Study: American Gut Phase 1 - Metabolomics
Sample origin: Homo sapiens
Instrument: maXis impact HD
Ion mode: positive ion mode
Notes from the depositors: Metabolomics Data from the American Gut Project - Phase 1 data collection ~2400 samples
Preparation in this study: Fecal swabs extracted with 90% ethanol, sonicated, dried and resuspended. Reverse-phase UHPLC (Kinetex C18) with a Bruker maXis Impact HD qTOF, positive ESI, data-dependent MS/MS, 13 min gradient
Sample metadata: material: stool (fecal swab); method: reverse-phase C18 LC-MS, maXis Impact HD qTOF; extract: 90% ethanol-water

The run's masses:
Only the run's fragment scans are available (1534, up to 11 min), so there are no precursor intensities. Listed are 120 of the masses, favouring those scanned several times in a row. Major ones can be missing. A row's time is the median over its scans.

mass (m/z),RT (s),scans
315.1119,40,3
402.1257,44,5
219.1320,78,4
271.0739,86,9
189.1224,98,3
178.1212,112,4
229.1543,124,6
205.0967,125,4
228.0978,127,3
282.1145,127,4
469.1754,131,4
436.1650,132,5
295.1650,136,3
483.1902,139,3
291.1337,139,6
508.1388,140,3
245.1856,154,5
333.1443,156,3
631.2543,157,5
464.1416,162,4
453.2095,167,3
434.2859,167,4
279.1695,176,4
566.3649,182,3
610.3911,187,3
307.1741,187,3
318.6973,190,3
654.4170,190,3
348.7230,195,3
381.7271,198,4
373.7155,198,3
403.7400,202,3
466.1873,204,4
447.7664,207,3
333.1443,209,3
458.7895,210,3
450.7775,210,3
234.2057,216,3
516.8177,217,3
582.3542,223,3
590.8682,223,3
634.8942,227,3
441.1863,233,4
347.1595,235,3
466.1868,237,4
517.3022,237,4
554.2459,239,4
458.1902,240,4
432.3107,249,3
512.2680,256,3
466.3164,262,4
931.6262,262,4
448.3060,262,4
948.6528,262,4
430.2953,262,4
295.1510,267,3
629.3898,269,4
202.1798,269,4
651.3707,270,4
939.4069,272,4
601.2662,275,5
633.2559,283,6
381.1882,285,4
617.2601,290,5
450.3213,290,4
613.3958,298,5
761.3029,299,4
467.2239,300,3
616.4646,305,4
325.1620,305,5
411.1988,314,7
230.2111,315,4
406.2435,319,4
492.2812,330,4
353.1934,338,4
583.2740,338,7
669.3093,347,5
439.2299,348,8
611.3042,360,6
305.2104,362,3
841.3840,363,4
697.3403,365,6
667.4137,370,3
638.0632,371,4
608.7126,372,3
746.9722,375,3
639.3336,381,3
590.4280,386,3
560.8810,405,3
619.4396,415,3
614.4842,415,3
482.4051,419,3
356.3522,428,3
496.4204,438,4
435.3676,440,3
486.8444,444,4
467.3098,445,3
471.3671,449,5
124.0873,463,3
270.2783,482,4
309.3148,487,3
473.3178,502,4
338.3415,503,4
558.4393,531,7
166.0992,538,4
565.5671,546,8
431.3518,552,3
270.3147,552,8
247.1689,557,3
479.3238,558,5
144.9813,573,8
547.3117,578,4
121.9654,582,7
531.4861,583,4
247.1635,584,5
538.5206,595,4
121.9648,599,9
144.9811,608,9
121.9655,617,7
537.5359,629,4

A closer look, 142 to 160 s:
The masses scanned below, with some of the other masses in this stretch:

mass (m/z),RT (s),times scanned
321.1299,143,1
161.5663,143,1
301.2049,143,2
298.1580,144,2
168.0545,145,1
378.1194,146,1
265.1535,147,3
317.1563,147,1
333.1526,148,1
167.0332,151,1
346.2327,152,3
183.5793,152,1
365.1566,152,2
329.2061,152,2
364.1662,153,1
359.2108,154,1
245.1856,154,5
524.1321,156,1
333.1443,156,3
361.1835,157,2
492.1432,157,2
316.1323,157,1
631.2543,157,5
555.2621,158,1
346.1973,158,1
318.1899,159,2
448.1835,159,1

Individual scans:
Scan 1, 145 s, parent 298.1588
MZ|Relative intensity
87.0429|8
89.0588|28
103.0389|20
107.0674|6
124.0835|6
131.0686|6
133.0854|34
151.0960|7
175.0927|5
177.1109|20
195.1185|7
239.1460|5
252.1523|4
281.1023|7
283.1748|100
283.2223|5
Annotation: Small ions: 103.0389 C4H7O3+, 89.0588 C4H9O2+, 87.0429 C4H7O2+. Possible markers: 89.0588 (polyethylene glycol unit). No confident formula. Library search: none.

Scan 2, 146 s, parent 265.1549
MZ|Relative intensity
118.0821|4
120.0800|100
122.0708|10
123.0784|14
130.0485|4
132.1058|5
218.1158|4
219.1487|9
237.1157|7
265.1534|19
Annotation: C14H21N2O3+; most likely C14H20N2O3 as [M+H]+. No structure assigned. Class: Carboxylic acids and derivatives.
Possible structures for C14H20N2O3 [M+H]+ (probability):
- Phenylalanylvaline, CC(C)C(NC(=O)C(N)Cc1ccccc1)C(=O)O 0.32
- not listed 0.68
Peaks:
- 120.0800 = C8H10N+
- 218.1158 = C13H16NO2+ (CH5NO lost)
- 219.1487 = C13H19N2O+ (CH2O2 lost)
- 265.1534 = C14H21N2O3+ (precursor)

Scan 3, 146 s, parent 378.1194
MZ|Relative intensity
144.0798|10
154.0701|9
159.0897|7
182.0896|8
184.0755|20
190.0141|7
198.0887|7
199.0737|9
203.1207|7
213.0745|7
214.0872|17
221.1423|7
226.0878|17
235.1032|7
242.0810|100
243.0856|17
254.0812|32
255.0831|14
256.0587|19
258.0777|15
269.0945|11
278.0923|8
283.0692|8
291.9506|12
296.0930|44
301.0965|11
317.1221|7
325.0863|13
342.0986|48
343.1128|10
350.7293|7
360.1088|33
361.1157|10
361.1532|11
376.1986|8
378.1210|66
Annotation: Losses from the precursor: H2O to 360.1088, 2 H2O to 342.0986. Small ions: 144.0798 C10H10N+. No confident formula. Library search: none.

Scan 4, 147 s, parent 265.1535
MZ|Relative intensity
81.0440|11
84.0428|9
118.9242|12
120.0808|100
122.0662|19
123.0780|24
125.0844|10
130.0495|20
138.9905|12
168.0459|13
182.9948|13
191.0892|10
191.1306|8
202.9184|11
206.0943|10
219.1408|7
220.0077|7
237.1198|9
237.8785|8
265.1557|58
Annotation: Best ion formula, uncertain: C14H21N2O3+. A better scan would help confirm this.
Possible structures for C14H20N2O3 [M+H]+ (probability):
- Phenylalanylvaline, CC(C)C(NC(=O)C(N)Cc1ccccc1)C(=O)O 0.12
- not listed 0.88
Peaks:
- 81.0440 = C4H5N2+
- 120.0808 = C8H10N+
- 130.0495 = C5H8NO3+
- 265.1557 = C14H21N2O3+ (precursor)

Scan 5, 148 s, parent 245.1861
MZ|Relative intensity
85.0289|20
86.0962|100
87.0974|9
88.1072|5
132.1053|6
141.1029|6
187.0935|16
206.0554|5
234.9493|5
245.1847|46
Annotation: Likely Leucylleucine, CC(C)CC(N)C(=O)NC(CC(C)C)C(=O)O or a close isomer (C12H24N2O3, [M+H]+). Class: Carboxylic acids and derivatives. A better scan would help confirm this.
Possible structures for C12H24N2O3 [M+H]+ (probability):
- Leucylleucine, CC(C)CC(N)C(=O)NC(CC(C)C)C(=O)O 0.47
- H-Leu-Ile-OH, CCC(C)C(NC(=O)C(N)CC(C)C)C(=O)O 0.04
- H-Ile-Leu-OH, CCC(C)C(N)C(=O)NC(CC(C)C)C(=O)O 0.04
- Isoleucylisoleucine, CCC(C)C(N)C(=O)NC(C(=O)O)C(C)CC 0.03
- not listed 0.42
Peaks:
- 85.0289 = C4H5O2+
- 86.0962 = C5H12N+
- 141.1029 = C7H13N2O+
- 245.1847 = C12H25N2O3+ (precursor)

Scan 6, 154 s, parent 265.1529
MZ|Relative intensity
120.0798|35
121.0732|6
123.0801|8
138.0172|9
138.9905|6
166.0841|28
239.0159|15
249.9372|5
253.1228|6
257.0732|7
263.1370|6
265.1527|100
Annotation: Ion formula C14H21N2O3+; adduct and structure open. A better scan would help confirm this.

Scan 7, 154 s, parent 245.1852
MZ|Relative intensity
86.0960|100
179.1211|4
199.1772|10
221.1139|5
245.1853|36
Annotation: C12H25N2O3+; most likely C12H24N2O3 as [M+H]+. No structure assigned. Class: Carboxylic acids and derivatives. A better scan would help confirm this.
Possible structures for C12H24N2O3 [M+H]+ (probability):
- Leucylleucine, CC(C)CC(N)C(=O)NC(CC(C)C)C(=O)O 0.24
- H-Leu-Ile-OH, CCC(C)C(NC(=O)C(N)CC(C)C)C(=O)O 0.07
- 2-[[(2S)-2-amino-4-methylpentanoyl]amino]hexanoic acid, CCCCC(NC(=O)C(N)CC(C)C)C(=O)O 0.06
- H-Ile-Leu-OH, CCC(C)C(N)C(=O)NC(CC(C)C)C(=O)O 0.03
- not listed 0.60
Peaks:
- 86.0960 = C5H12N+
- 245.1853 = C12H25N2O3+ (precursor)

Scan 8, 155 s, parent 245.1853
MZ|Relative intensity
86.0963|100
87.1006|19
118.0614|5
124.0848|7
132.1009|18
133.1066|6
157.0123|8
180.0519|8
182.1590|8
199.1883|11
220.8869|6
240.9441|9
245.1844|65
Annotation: C12H25N2O3+; most likely C12H24N2O3 as [M+H]+. No structure assigned. Class: Carboxylic acids and derivatives. A better scan would help confirm this.
Possible structures for C12H24N2O3 [M+H]+ (probability):
- Leucylleucine, CC(C)CC(N)C(=O)NC(CC(C)C)C(=O)O 0.09
- H-Leu-Ile-OH, CCC(C)C(NC(=O)C(N)CC(C)C)C(=O)O 0.07
- H-Ile-Leu-OH, CCC(C)C(N)C(=O)NC(CC(C)C)C(=O)O 0.03
- not listed 0.81
Peaks:
- 86.0963 = C5H12N+
- 132.1009 = C6H14NO2+
- 245.1844 = C12H25N2O3+ (precursor)

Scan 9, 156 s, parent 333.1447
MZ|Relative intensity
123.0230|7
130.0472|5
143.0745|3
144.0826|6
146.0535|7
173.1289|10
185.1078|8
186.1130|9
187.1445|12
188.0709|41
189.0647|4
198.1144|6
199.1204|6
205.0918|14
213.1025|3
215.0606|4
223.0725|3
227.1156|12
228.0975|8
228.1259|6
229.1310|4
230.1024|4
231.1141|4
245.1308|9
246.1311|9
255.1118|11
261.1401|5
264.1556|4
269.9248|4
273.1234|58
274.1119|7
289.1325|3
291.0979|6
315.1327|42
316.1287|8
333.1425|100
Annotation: Best ion formula, uncertain: C17H21N2O5+.
Peaks:
- 185.1078 = C12H13N2+
- 186.1130 = C9H16NO3+
- 188.0709 = C11H10NO2+
- 189.0647 = C10H9N2O2+
- 198.1144 = C13H14N2+•
- 213.1025 = C13H13N2O+
- 227.1156 = C11H17NO4+•
- 228.0975 = C11H16O5+•
- 228.1259 = C14H16N2O+•
- 230.1024 = C10H16NO5+
- 255.1118 = C15H15N2O2+ (C2H6O3 lost)
- 273.1234 = C15H17N2O3+ (C2H4O2 lost)
- 291.0979 = C14H15N2O5+ (C3H6 lost)
- 315.1327 = C17H19N2O4+ (H2O lost)
- 333.1425 = C17H21N2O5+ (precursor)

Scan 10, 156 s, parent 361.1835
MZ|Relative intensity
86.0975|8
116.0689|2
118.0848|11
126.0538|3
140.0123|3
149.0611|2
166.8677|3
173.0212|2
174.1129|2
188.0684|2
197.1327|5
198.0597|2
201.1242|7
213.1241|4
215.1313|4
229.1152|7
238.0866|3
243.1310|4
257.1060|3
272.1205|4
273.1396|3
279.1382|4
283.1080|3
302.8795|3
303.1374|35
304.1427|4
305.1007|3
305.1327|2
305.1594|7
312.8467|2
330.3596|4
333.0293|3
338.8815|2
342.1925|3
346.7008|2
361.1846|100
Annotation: Best ion formula, uncertain: C13H25N6O6+. This spectrum alone may not be enough to confirm it.

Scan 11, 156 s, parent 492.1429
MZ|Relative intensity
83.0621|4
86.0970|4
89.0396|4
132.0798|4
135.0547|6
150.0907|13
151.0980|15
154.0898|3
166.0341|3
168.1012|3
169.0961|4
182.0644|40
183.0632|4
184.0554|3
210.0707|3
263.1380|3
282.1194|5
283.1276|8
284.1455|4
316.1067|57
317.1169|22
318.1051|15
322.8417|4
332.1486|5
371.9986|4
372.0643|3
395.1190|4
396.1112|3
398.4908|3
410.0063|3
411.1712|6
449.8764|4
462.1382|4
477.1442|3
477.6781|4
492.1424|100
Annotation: Best ion formula, uncertain: C22H26N3O8S+.
Possible structures for C22H25N3O8S [M+H]+ (probability):
- COc1c(C)cnc(CSc2nc3ccc(OC4OC(C(=O)O)C(O)C(O)C4O)cc3[nH]2)c1C (in silico) 0.17
- not listed 0.83
Peaks:
- 86.0970 = C5H12N+
- 132.0798 = C9H10N+
- 135.0547 = C7H7N2O+
- 150.0907 = C9H12NO+
- 151.0980 = C9H13NO+•
- 166.0341 = C4H8NO6+
- 168.1012 = C9H14NO2+
- 169.0961 = C8H13N2O2+
- 182.0644 = C5H12NO6+
- 184.0554 = C3H10N3O6+
- 263.1380 = C14H19N2O3+
- 282.1194 = C10H20NO8+
- 283.1276 = C13H19N2O5+
- 318.1051 = C19H16N3S+
- 332.1486 = C18H22NO5+
- 372.0643 = C17H14N3O5S+
- 396.1112 = C18H22NO7S+ (C4H4N2O lost)
- 492.1424 = C22H26N3O8S+ (precursor)

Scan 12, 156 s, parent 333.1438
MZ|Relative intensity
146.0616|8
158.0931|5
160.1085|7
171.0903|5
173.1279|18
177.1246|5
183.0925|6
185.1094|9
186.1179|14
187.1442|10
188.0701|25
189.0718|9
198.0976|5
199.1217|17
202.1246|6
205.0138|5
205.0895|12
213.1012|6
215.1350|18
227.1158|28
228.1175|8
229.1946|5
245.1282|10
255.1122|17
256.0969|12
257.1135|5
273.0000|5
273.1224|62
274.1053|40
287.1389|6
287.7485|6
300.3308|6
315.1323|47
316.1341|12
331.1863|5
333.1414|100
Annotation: Best ion formula, uncertain: C17H21N2O5+.
Peaks:
- 171.0903 = C11H11N2+
- 188.0701 = C11H10NO2+
- 199.1217 = C13H15N2+
- 213.1012 = C13H13N2O+
- 227.1158 = C11H17NO4+•
- 245.1282 = C14H17N2O2+ (C3H4O3 lost)
- 255.1122 = C15H15N2O2+ (C2H6O3 lost)
- 256.0969 = C15H14NO3+ (C2H7NO2 lost)
- 257.1135 = C11H17N2O5+ (C6H4 lost)
- 273.1224 = C15H17N2O3+ (C2H4O2 lost)
- 274.1053 = C15H16NO4+ (C2H5NO lost)
- 287.1389 = C16H19N2O3+ (CH2O2 lost)
- 315.1323 = C17H19N2O4+ (H2O lost)
- 333.1414 = C17H21N2O5+ (precursor)

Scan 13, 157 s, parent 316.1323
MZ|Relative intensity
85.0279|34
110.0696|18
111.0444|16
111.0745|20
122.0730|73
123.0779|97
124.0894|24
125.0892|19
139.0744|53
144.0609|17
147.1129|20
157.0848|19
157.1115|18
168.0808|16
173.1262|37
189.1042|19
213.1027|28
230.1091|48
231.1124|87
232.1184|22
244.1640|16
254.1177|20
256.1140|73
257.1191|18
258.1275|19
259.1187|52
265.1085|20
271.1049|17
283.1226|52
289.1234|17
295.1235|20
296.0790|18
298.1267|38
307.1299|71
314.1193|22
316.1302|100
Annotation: Small ions: 111.0444 C6H7O2+, 85.0279 C4H5O2+. No confident formula. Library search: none.

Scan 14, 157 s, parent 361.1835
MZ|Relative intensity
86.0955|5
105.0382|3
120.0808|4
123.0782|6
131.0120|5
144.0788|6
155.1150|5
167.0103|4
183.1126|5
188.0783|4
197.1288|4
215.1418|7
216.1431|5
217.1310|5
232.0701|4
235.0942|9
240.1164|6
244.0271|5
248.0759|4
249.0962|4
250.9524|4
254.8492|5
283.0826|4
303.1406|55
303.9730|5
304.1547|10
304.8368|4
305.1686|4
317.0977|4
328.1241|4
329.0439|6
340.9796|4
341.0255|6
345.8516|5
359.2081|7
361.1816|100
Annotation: Likely Torbafylline, CCOCn1cnc2c1c(=O)n(CCCCC(C)(C)O)c(=O)n2C (C16H26N4O4, [M+Na]+).
Possible structures for C16H26N4O4 [M+Na]+ (probability):
- Torbafylline, CCOCn1cnc2c1c(=O)n(CCCCC(C)(C)O)c(=O)n2C 0.83
- not listed 0.17
Peaks:
- 86.0955 = C5H12N+
- 120.0808 = C8H10N+
- 123.0782 = C6H12NaO+
- 144.0788 = C8H11NNa+
- 155.1150 = C6H16N2NaO+
- 183.1126 = C9H15N2O2+
- 188.0783 = C8H11N3NaO+
- 217.1310 = C11H18N2NaO+
- 235.0942 = C11H16NaO4+
- 303.1406 = C13H20N4NaO3+ (C3H6O lost)
- 361.1816 = C16H26N4NaO4+ (precursor)

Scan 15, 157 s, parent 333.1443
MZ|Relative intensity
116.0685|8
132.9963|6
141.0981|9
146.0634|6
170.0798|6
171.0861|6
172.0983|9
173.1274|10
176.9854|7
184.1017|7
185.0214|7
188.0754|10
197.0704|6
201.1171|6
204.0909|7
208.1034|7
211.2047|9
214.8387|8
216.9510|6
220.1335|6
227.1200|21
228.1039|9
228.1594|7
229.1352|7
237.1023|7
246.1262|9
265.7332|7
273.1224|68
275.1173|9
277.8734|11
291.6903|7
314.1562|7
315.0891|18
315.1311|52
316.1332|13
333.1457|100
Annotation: Best ion formula, uncertain: C17H21N2O5+.

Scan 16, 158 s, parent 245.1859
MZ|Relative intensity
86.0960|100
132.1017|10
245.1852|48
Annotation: C12H25N2O3+; most likely C12H24N2O3 as [M+H]+. No structure assigned. Class: Carboxylic acids and derivatives.
Possible structures for C12H24N2O3 [M+H]+ (probability):
- Leucylleucine, CC(C)CC(N)C(=O)NC(CC(C)C)C(=O)O 0.29
- H-Leu-Ile-OH, CCC(C)C(NC(=O)C(N)CC(C)C)C(=O)O 0.09
- H-Ile-Leu-OH, CCC(C)C(N)C(=O)NC(CC(C)C)C(=O)O 0.04
- not listed 0.58
Peaks:
- 86.0960 = C5H12N+
- 132.1017 = C6H14NO2+
- 245.1852 = C12H25N2O3+ (precursor)

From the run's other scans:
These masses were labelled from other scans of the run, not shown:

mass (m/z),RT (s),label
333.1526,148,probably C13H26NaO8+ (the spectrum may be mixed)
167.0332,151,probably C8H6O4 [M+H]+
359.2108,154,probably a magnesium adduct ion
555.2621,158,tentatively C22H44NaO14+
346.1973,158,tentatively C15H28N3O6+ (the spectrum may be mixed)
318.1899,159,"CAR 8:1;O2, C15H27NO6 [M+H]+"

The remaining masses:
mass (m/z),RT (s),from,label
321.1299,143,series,"likely a PEG-type polymer or detergent, one of a series with steps of C2H4O"
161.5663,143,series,"likely a PEG-type polymer or detergent, one of a series with steps of C2H4O"
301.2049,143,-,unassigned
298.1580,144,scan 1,unassigned
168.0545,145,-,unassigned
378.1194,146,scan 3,unassigned
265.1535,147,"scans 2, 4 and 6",probably C14H20N2O3 [M+H]+
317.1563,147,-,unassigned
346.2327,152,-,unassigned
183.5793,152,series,"likely a PEG-type polymer or detergent, one of a series with steps of C2H4O"
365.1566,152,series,"likely a PEG-type polymer or detergent, one of a series with steps of C2H4O"
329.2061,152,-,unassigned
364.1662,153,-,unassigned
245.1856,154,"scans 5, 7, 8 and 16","likely Leucylleucine or an isomer, C12H24N2O3 [M+H]+"
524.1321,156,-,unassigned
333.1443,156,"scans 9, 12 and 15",tentatively C17H21N2O5+
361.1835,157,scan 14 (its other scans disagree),"likely Torbafylline, C16H26N4O4 [M+Na]+"
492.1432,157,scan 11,tentatively C22H26N3O8S+
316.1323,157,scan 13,unassigned
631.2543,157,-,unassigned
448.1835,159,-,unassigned